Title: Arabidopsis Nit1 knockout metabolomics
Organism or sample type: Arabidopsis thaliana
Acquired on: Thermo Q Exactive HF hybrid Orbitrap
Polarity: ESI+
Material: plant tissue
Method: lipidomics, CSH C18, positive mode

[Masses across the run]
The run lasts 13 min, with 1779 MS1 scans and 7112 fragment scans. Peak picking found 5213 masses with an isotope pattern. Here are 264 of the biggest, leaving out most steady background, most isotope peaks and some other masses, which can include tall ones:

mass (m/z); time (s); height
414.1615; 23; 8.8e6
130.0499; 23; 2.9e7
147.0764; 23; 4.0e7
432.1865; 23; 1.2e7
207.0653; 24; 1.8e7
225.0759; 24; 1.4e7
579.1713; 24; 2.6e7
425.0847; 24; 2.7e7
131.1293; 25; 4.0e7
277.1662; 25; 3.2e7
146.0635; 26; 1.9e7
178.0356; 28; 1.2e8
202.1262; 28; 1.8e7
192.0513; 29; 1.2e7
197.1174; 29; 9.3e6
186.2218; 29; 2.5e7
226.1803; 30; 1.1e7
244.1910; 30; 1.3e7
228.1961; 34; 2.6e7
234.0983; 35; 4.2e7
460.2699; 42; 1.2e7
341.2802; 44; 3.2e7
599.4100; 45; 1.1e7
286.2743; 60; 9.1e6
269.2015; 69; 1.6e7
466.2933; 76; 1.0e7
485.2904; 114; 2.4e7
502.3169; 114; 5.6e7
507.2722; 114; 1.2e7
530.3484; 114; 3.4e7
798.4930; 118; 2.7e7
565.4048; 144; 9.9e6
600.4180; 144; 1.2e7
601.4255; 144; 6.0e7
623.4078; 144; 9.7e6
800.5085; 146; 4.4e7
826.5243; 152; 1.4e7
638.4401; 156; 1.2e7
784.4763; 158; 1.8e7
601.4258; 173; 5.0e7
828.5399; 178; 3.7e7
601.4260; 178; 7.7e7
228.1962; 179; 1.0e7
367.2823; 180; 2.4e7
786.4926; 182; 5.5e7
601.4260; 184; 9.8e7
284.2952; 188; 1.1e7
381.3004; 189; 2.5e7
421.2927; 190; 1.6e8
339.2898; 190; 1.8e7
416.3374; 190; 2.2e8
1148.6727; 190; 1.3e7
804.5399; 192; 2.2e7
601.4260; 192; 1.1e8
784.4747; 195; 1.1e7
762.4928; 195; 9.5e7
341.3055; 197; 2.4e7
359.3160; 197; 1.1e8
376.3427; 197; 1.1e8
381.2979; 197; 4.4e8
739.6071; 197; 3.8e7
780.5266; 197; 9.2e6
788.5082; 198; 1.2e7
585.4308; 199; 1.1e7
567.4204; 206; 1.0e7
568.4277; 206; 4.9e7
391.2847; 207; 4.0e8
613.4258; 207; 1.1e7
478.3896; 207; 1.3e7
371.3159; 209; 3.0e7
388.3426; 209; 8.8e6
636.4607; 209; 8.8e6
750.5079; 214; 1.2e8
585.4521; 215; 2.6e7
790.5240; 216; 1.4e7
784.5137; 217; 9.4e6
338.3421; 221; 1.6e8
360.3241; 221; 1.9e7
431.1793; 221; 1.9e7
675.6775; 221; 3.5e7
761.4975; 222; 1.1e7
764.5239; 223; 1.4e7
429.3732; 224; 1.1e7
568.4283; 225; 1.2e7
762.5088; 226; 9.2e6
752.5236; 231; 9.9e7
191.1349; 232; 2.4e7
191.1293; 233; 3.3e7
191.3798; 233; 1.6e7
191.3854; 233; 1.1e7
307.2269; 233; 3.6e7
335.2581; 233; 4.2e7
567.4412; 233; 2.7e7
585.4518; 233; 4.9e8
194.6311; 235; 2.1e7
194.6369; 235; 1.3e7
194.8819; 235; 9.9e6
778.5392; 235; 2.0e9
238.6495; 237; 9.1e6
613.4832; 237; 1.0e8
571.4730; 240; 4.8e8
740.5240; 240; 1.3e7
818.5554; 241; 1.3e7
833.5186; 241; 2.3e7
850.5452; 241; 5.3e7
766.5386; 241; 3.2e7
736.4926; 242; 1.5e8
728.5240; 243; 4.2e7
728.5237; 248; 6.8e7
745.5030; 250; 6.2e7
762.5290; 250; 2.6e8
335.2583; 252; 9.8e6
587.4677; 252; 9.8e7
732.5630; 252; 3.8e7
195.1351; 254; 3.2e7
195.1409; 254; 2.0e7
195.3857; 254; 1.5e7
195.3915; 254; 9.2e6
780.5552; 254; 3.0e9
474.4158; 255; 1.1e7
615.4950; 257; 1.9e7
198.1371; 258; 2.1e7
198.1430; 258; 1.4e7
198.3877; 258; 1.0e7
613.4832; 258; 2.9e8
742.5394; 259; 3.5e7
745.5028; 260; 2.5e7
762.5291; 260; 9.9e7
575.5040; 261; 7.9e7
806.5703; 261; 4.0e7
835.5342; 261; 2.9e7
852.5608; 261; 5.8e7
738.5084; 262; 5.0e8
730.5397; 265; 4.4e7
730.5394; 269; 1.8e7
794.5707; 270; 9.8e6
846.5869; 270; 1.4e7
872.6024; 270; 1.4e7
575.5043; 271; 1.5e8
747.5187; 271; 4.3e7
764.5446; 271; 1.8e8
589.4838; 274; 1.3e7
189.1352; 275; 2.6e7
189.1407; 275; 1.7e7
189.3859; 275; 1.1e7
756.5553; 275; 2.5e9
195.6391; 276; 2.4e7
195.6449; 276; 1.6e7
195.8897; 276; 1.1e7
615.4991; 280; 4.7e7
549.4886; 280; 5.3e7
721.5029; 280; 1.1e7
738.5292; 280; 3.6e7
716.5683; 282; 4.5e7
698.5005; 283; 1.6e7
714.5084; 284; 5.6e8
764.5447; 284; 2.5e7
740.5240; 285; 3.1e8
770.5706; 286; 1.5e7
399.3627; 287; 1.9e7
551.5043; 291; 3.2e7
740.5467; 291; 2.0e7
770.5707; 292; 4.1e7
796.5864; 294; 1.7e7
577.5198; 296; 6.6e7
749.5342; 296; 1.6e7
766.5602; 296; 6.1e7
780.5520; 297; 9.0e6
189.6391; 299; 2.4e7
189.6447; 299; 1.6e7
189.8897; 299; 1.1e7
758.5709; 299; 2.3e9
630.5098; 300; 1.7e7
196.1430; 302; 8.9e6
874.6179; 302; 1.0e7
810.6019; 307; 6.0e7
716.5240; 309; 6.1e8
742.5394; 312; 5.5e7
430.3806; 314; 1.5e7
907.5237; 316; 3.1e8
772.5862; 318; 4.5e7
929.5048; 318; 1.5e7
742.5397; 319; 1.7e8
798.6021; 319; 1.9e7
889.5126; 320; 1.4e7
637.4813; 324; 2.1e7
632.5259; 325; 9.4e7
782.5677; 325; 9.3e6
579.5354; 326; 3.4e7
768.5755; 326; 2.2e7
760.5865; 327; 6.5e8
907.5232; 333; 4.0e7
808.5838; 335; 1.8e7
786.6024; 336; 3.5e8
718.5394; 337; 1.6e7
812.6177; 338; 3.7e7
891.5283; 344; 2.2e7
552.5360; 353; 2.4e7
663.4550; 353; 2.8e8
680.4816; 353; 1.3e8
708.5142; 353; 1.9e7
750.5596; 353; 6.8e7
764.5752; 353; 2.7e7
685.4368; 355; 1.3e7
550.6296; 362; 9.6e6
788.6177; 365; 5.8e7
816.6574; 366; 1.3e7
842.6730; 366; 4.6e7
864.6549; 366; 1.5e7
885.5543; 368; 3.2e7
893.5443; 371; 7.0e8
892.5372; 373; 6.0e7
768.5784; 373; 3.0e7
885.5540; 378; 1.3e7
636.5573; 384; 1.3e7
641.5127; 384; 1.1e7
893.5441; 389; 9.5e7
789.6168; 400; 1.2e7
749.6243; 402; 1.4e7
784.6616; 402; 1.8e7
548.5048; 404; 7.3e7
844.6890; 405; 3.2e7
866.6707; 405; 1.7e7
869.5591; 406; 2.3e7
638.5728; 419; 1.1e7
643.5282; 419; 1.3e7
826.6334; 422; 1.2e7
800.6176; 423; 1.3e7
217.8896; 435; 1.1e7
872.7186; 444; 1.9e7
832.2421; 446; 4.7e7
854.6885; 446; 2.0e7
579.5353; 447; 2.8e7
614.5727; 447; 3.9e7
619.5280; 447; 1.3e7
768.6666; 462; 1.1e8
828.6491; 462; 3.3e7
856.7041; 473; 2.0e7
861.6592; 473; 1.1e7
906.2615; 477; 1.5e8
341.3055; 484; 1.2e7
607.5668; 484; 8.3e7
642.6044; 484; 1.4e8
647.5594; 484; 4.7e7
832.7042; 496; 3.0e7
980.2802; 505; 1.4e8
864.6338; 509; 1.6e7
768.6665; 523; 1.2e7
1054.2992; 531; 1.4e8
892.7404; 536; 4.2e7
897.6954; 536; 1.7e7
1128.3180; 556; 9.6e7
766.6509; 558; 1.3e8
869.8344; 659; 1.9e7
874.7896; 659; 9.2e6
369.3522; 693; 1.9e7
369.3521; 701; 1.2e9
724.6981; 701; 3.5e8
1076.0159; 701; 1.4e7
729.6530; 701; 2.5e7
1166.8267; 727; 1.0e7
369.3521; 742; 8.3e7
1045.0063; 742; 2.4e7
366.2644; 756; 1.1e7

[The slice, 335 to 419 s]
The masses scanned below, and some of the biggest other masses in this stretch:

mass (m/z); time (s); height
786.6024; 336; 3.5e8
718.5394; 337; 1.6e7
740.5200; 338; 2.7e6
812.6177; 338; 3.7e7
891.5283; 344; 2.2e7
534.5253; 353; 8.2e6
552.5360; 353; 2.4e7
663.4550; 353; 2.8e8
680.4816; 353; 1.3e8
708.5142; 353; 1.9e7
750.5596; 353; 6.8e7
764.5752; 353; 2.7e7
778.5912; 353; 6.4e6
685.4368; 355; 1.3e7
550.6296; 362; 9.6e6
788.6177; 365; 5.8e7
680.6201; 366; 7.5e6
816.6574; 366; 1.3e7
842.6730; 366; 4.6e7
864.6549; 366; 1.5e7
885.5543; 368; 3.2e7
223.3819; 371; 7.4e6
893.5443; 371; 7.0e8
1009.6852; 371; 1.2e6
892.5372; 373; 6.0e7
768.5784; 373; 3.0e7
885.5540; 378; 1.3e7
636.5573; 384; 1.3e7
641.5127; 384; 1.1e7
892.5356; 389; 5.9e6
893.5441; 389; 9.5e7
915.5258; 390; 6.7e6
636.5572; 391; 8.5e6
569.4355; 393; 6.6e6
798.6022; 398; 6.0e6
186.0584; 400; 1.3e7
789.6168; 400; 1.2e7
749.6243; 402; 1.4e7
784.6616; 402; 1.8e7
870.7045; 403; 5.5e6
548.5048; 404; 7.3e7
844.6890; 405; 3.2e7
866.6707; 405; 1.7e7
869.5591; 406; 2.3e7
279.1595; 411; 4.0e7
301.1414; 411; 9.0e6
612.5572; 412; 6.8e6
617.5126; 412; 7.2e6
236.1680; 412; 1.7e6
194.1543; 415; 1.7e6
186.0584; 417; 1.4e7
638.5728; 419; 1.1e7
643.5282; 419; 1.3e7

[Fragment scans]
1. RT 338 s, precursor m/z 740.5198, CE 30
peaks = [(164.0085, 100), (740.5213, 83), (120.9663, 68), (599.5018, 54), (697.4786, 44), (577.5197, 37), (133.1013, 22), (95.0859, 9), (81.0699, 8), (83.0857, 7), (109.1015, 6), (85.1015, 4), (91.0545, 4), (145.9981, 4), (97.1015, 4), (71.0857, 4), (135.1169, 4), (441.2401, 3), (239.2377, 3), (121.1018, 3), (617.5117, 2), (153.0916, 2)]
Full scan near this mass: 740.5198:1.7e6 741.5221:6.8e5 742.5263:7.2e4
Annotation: C39H76NNaO8P+; most likely C39H76NO8P as [M+Na]+. No structure assigned. Class: Glycerophospholipids.
Peaks:
- 81.0699 C6H9+
- 83.0857 C6H11+
- 85.1015 C6H13+
- 91.0545 C7H7+
- 95.0859 C7H11+
- 97.1015 C7H13+
- 109.1015 C8H13+
- 133.1013 C10H13+
- 145.9981 C2H6NNaO3P+
- 164.0085 C2H8NNaO4P+
- 577.5197 C37H69O4+ (C2H7NNaO4P lost)
- 599.5018 C37H68NaO4+ (C2H8NO4P lost)
- 697.4786 C37H71NaO8P+ (C2H5N lost)
- 740.5213 precursor

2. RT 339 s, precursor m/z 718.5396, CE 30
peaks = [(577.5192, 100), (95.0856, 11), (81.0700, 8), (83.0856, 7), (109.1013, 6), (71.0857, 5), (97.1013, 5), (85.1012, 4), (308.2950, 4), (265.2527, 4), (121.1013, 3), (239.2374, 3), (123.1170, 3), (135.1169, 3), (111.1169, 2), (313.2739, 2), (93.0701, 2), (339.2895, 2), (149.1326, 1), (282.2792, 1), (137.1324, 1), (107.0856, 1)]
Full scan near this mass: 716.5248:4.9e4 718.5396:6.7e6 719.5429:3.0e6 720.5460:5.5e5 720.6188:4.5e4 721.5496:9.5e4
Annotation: Elutes with scan 1, and together they fit one molecule, C39H76NO8P, as [M+Na]+ there and [M+H]+ here. [M+H]+ of PE 34:1, C39H76NO8P (rule-based lipid annotation). Sum composition; the individual chains are not resolved.
Peaks:
- 71.0857 C5H11+
- 81.0700 C6H9+
- 83.0856 C6H11+
- 85.1012 C6H13+
- 95.0856 C7H11+
- 97.1013 C7H13+
- 109.1013 C8H13+
- 577.5192 C37H69O4+ (C2H8NO4P lost)

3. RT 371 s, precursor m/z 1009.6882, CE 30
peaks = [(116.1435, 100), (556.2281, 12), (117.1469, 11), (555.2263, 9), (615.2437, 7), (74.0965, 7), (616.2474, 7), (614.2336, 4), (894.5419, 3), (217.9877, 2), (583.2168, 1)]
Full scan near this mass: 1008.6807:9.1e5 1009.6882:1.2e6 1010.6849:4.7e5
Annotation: Fragments with one fitting formula: 116.1435 C7H18N+, 74.0965 C4H12N+. Formula: undetermined. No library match.

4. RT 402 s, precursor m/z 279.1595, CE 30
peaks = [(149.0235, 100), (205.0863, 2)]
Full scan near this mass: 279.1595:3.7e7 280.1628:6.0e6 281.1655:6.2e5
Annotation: [M+H]+ of C16H22O4; a weak lead is Dibutyl phthalate, CCCCOC(=O)c1ccccc1C(=O)OCCCC or something close to it. Class: Benzene and substituted derivatives.
Possible structures for C16H22O4 [M+H]+ (probability):
- Dibutyl phthalate, CCCCOC(=O)c1ccccc1C(=O)OCCCC 48%
- Diisobutyl phthalate, CC(C)COC(=O)c1ccccc1C(=O)OCC(C)C 7%
- Octyl hydrogen phthalate, CCCCCCCCOC(=O)c1ccccc1C(=O)O 5%
- MEHP, CCCCC(CC)COC(=O)c1ccccc1C(=O)O 4%
- other 36%
Peaks:
- 149.0235 C8H5O3+ (C8H18O lost)

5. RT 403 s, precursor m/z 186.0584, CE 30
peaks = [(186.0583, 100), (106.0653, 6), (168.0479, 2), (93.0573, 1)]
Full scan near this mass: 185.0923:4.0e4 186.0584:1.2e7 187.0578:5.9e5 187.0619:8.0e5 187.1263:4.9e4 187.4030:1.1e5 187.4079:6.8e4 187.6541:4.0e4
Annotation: Ion formula probably C8H12NO2S+. The call may need more than this one scan.
Peaks:
- 93.0573 C6H7N+•
- 106.0653 C7H8N+ (CH4O2S lost)
- 168.0479 C8H10NOS+ (H2O lost)
- 186.0583 precursor

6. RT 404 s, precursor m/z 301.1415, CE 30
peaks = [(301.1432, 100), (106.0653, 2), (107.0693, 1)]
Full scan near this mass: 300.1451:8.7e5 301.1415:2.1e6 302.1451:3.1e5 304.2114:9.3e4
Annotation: Ion formula C16H22NaO4+; adduct and structure open. Another ion of the same compound would help confirm this.

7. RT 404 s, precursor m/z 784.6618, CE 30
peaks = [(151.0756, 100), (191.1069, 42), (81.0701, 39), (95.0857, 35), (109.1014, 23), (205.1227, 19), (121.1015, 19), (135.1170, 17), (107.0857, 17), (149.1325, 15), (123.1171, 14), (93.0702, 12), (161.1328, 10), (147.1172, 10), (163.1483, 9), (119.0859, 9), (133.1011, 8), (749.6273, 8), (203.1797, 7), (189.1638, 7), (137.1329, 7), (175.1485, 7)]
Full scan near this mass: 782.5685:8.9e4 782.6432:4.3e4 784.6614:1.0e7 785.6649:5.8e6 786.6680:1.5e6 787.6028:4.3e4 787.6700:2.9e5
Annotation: Ion formula probably C53H86NO3+.
Peaks:
- 81.0701 C6H9+
- 93.0702 C7H9+
- 95.0857 C7H11+
- 107.0857 C8H11+
- 109.1014 C8H13+
- 119.0859 C9H11+
- 121.1015 C9H13+
- 123.1171 C9H15+
- 133.1011 C10H13+
- 135.1170 C10H15+
- 137.1329 C10H17+
- 147.1172 C11H15+
- 149.1325 C11H17+
- 151.0756 C9H11O2+
- 161.1328 C12H17+
- 163.1483 C12H19+
- 175.1485 C13H19+
- 189.1638 C14H21+
- 191.1069 C12H15O2+
- 203.1797 C15H23+
- 205.1227 C13H17O2+

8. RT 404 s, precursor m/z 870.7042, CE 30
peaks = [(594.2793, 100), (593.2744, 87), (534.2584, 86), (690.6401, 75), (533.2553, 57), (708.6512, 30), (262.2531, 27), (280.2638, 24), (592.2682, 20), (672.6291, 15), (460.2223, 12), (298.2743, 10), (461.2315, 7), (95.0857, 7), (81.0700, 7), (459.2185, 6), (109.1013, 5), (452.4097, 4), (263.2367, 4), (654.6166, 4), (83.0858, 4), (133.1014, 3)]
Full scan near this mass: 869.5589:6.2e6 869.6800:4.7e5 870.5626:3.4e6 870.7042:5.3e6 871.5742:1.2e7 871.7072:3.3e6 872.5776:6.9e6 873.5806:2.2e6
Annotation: Ion formula C50H96NO10+; adduct and structure open. Much of the strong signal is not assigned to this ion.

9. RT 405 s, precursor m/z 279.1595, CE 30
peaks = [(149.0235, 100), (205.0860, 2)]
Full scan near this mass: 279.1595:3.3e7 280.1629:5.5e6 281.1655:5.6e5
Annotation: [M+H]+ of C16H22O4; a weak lead is Dibutyl phthalate, CCCCOC(=O)c1ccccc1C(=O)OCCCC or something close to it. Class: Benzene and substituted derivatives.
Possible structures for C16H22O4 [M+H]+ (probability):
- Dibutyl phthalate, CCCCOC(=O)c1ccccc1C(=O)OCCCC 47%
- Diisobutyl phthalate, CC(C)COC(=O)c1ccccc1C(=O)OCC(C)C 6%
- Octyl hydrogen phthalate, CCCCCCCCOC(=O)c1ccccc1C(=O)O 5%
- other 42%
Peaks:
- 149.0235 C8H5O3+ (C8H18O lost)

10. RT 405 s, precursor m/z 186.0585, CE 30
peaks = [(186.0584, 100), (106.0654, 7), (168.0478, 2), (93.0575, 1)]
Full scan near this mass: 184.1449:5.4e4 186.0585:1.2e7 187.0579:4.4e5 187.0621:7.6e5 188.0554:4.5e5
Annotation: Ion formula probably C8H12NO2S+. The call may need more than this one scan.
Peaks:
- 93.0575 C6H7N+•
- 106.0654 C7H8N+ (CH4O2S lost)
- 168.0478 C8H10NOS+ (H2O lost)
- 186.0584 precursor

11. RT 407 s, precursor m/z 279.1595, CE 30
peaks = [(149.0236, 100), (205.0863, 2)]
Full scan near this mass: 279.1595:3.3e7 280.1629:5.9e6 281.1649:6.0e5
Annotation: [M+H]+ of C16H22O4; a weak lead is Dibutyl phthalate, CCCCOC(=O)c1ccccc1C(=O)OCCCC or something close to it. Class: Benzene and substituted derivatives.
Possible structures for C16H22O4 [M+H]+ (probability):
- Dibutyl phthalate, CCCCOC(=O)c1ccccc1C(=O)OCCCC 48%
- Diisobutyl phthalate, CC(C)COC(=O)c1ccccc1C(=O)OCC(C)C 8%
- Octyl hydrogen phthalate, CCCCCCCCOC(=O)c1ccccc1C(=O)O 5%
- MEHP, CCCCC(CC)COC(=O)c1ccccc1C(=O)O 4%
- other 35%
Peaks:
- 149.0236 C8H5O3+ (C8H18O lost)

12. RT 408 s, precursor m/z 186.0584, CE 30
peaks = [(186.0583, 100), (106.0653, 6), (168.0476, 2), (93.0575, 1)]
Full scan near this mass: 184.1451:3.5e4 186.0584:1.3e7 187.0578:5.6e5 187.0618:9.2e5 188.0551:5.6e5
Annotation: Ion formula probably C8H12NO2S+. The call may need more than this one scan.
Peaks:
- 93.0575 C6H7N+•
- 106.0653 C7H8N+ (CH4O2S lost)
- 168.0476 C8H10NOS+ (H2O lost)
- 186.0583 precursor

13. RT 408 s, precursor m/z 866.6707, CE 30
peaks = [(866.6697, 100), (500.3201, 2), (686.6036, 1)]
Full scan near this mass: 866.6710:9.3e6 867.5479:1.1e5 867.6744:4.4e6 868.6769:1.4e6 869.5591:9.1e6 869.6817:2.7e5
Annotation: C48H93NNaO10+; most likely C48H93NO10 as [M+Na]+. No structure assigned. Class: Sphingolipids.
Peaks:
- 500.3201 C24H47NNaO8+
- 866.6697 precursor

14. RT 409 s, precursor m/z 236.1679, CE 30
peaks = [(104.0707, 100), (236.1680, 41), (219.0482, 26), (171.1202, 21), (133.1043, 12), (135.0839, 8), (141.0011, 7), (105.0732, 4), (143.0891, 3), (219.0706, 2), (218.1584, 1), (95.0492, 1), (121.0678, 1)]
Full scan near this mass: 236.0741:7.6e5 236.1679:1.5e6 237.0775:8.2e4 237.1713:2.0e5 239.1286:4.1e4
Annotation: Tentative formulas, best first: C11H26NO2S+, score 0.78. Top candidate: [M+H]+ of C11H25NO2S. Assuming C11H26NO2S+: assigned product ions: 171.1202 C10H19S+, 135.0839 C6H15OS+, 133.1043 C7H17S+, 104.0707 C4H10NO2+. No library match.

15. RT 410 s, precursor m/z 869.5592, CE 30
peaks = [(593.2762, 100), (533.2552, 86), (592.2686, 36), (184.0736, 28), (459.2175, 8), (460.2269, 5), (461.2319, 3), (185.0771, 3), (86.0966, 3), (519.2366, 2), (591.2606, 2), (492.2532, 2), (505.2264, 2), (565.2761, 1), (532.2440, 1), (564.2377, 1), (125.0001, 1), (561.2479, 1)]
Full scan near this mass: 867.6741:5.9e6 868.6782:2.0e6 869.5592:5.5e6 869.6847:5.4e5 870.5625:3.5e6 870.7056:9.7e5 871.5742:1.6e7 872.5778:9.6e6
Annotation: Ion formula probably C55H73N4O5+.
Possible structures for C55H72N4O5 [M+H]+ (probability):
- C=Cc1c(C)c2cc3nc(c4c5[nH]c(cc6nc(cc1[nH]2)C(C)=C6CC)c(C)c5C(=O)C4C(=O)OC)C(CCC(=O)OCC=C(C)CCC=C(C)CCCC(C)CCCC(C)C)C3C (in silico) 13%
- other 87%
Peaks:
- 460.2269 C32H30NO2+
- 533.2552 C33H33N4O3+
- 592.2686 C35H36N4O5+•
- 593.2762 C35H37N4O5+

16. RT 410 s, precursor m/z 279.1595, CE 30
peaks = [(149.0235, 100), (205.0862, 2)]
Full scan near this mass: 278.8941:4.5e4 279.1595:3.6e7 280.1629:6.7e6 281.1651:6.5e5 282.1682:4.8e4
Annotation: [M+H]+ of C16H22O4; a weak lead is Dibutyl phthalate, CCCCOC(=O)c1ccccc1C(=O)OCCCC or something close to it. Class: Benzene and substituted derivatives.
Possible structures for C16H22O4 [M+H]+ (probability):
- Dibutyl phthalate, CCCCOC(=O)c1ccccc1C(=O)OCCCC 48%
- Diisobutyl phthalate, CC(C)COC(=O)c1ccccc1C(=O)OCC(C)C 8%
- Octyl hydrogen phthalate, CCCCCCCCOC(=O)c1ccccc1C(=O)O 5%
- MEHP, CCCCC(CC)COC(=O)c1ccccc1C(=O)O 4%
- other 35%
Peaks:
- 149.0235 C8H5O3+ (C8H18O lost)

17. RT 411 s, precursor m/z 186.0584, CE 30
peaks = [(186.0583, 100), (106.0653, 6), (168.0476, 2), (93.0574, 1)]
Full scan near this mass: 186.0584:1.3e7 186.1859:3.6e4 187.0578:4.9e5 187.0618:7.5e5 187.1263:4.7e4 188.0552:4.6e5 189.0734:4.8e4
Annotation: Ion formula probably C8H12NO2S+. The call may need more than this one scan.
Peaks:
- 93.0574 C6H7N+•
- 106.0653 C7H8N+ (CH4O2S lost)
- 168.0476 C8H10NOS+ (H2O lost)
- 186.0583 precursor

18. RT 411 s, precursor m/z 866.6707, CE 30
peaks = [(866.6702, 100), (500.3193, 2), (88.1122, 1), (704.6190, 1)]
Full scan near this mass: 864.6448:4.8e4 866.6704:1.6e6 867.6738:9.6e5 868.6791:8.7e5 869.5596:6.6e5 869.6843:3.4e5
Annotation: C48H93NNaO10+; most likely C48H93NO10 as [M+Na]+. No structure assigned. Class: Sphingolipids. This scan alone may not settle the call.
Peaks:
- 88.1122 C5H14N+
- 500.3193 C24H47NNaO8+
- 866.6702 precursor

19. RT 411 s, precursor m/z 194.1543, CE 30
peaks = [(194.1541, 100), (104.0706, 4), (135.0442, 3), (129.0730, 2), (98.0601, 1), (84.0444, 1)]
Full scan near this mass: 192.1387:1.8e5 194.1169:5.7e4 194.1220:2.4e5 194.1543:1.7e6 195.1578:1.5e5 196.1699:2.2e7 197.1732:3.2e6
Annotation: Ion formula probably C12H20NO+. The call may need more than this one scan.

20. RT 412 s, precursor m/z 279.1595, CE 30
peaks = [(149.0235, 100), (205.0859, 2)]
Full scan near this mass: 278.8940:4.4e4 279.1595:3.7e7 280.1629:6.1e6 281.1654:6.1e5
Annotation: [M+H]+ of C16H22O4; a weak lead is Dibutyl phthalate, CCCCOC(=O)c1ccccc1C(=O)OCCCC or something close to it. Class: Benzene and substituted derivatives.
Possible structures for C16H22O4 [M+H]+ (probability):
- Dibutyl phthalate, CCCCOC(=O)c1ccccc1C(=O)OCCCC 48%
- Diisobutyl phthalate, CC(C)COC(=O)c1ccccc1C(=O)OCC(C)C 7%
- Octyl hydrogen phthalate, CCCCCCCCOC(=O)c1ccccc1C(=O)O 5%
- MEHP, CCCCC(CC)COC(=O)c1ccccc1C(=O)O 4%
- other 36%
Peaks:
- 149.0235 C8H5O3+ (C8H18O lost)

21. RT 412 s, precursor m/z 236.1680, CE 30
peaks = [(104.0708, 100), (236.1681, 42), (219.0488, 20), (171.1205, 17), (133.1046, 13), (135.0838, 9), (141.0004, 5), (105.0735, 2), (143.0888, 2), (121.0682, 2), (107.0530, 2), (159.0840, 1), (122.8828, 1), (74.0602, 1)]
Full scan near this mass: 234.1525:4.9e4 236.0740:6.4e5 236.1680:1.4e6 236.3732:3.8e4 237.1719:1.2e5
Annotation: Tentative formulas, best first: C11H26NO2S+, score 0.79. Top candidate: [M+H]+ of C11H25NO2S. Assuming C11H26NO2S+: fragment formulas: 171.1205 C10H19S+, 135.0838 C6H15OS+, 133.1046 C7H17S+, 104.0708 C4H10NO2+. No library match.

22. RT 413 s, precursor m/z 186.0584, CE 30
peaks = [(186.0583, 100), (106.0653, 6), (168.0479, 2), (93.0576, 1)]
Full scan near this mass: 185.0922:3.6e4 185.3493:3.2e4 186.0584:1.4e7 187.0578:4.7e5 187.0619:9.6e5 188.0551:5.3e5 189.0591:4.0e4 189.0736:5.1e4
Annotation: Ion formula probably C8H12NO2S+. The call may need more than this one scan.
Peaks:
- 93.0576 C6H7N+•
- 106.0653 C7H8N+ (CH4O2S lost)
- 168.0479 C8H10NOS+ (H2O lost)
- 186.0583 precursor

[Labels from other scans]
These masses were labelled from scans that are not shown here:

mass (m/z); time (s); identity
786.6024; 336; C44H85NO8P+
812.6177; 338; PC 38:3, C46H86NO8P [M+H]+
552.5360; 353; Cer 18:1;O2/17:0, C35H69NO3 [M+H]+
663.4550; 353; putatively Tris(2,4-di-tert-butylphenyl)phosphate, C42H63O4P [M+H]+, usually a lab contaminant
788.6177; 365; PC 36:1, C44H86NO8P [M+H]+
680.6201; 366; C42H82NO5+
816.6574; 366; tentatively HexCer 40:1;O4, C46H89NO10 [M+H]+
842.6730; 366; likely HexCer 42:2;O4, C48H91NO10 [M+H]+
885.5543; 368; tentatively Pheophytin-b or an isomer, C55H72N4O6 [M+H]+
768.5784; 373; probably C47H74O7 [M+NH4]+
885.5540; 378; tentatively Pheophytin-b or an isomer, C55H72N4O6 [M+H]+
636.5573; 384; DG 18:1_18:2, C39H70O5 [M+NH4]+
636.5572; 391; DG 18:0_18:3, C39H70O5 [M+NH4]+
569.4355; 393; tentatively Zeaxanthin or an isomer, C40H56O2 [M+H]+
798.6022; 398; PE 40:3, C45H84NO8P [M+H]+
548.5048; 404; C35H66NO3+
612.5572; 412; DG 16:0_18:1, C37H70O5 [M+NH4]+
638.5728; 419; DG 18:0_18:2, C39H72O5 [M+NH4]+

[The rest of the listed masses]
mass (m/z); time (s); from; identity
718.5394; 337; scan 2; PE 34:1, C39H76NO8P [M+H]+
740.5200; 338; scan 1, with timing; probably [M+Na]+ of the molecule that gives 718.5394 (PE 34:1)
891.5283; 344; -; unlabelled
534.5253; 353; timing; probably [M+H-H2O]+ of the molecule that gives 552.5360 (Cer 18:1;O2/17:0)
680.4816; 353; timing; probably [M+NH4]+ of the molecule that gives 663.4550 (putatively Tris(2,4-di-tert-butylphenyl)phosphate), usually a lab contaminant
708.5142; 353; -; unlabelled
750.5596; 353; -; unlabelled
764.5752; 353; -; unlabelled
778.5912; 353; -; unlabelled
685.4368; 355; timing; probably [M+Na]+ of the molecule that gives 663.4550 (putatively Tris(2,4-di-tert-butylphenyl)phosphate), usually a lab contaminant
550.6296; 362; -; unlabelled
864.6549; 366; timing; probably [M+Na]+ of the molecule that gives 842.6730 (likely HexCer 42:2;O4)
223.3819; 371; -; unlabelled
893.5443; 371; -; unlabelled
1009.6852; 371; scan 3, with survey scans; probably an isotope peak of 1008.6829
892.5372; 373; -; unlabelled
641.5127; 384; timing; probably [M+Na]+ of the molecule that gives 636.5573 (DG 18:1_18:2)
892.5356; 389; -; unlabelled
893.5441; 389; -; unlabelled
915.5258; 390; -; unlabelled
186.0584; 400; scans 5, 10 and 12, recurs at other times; tentatively C8H12NO2S+ (perhaps background, or a peak's tail)
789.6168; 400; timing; probably [M+Na]+ of the molecule that gives 784.6616 (tentatively C53H82O3)
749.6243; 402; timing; probably [M+H-H2O]+ of the molecule that gives 784.6616 (tentatively C53H82O3)
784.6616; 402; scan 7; tentatively C53H86NO3+, which with 789.6168 and 749.6243 fits [M+NH4]+ of C53H82O3
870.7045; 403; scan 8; probably C50H96NO10+ (the spectrum may be mixed)
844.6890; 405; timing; probably [M+H]+ of the molecule that gives 866.6707 (C48H93NO10)
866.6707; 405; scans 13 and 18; probably C48H93NO10 [M+Na]+
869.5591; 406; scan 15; tentatively C55H73N4O5+
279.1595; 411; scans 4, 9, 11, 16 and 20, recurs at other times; tentatively Dibutyl phthalate or an isomer, C16H22O4 [M+H]+, usually a lab contaminant (perhaps background, or a peak's tail)
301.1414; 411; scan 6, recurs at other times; probably C16H22NaO4+ (perhaps background, or a peak's tail)
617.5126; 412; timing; probably [M+Na]+ of the molecule that gives 612.5572 (DG 16:0_18:1)
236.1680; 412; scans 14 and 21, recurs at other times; unlabelled (perhaps background, or a peak's tail)
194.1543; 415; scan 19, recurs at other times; tentatively C12H20NO+ (perhaps background, or a peak's tail)
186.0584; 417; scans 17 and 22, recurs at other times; tentatively C8H12NO2S+ (perhaps background, or a peak's tail)
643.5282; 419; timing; probably [M+Na]+ of the molecule that gives 638.5728 (DG 18:0_18:2)

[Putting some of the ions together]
- At 337 s, 2 masses probably come from one molecule, PE 34:1 (C39H76NO8P): 718.5394 [M+H]+ and 740.5200 [M+Na]+.
- At 353 s, 3 masses probably come from one molecule, putatively Tris(2,4-di-tert-butylphenyl)phosphate (C42H63O4P), usually a lab contaminant: 663.4550 [M+H]+, 685.4368 [M+Na]+ and 680.4816 [M+NH4]+.
- At 353 s, 2 masses probably come from one molecule, Cer 18:1;O2/17:0 (C35H69NO3): 552.5360 [M+H]+ and 534.5253 [M+H-H2O]+.
- At 366 s, 2 masses probably come from one molecule, likely HexCer 42:2;O4 (C48H91NO10): 842.6730 [M+H]+ and 864.6549 [M+Na]+.
- At 384 s, 2 masses probably come from one molecule, DG 18:1_18:2 (C39H70O5): 636.5573 [M+NH4]+ and 641.5127 [M+Na]+.
- At 402 s, 3 masses probably come from one molecule, C53H82O3: 784.6616 [M+NH4]+, 789.6168 [M+Na]+ and 749.6243 [M+H-H2O]+.
- At 405 s, 2 masses probably come from one molecule, C48H93NO10: 866.6707 [M+Na]+ and 844.6890 [M+H]+.
- At 412 s, 2 masses probably come from one molecule, DG 16:0_18:1 (C37H70O5): 612.5572 [M+NH4]+ and 617.5126 [M+Na]+.
- At 419 s, 2 masses probably come from one molecule, DG 18:0_18:2 (C39H72O5): 638.5728 [M+NH4]+ and 643.5282 [M+Na]+.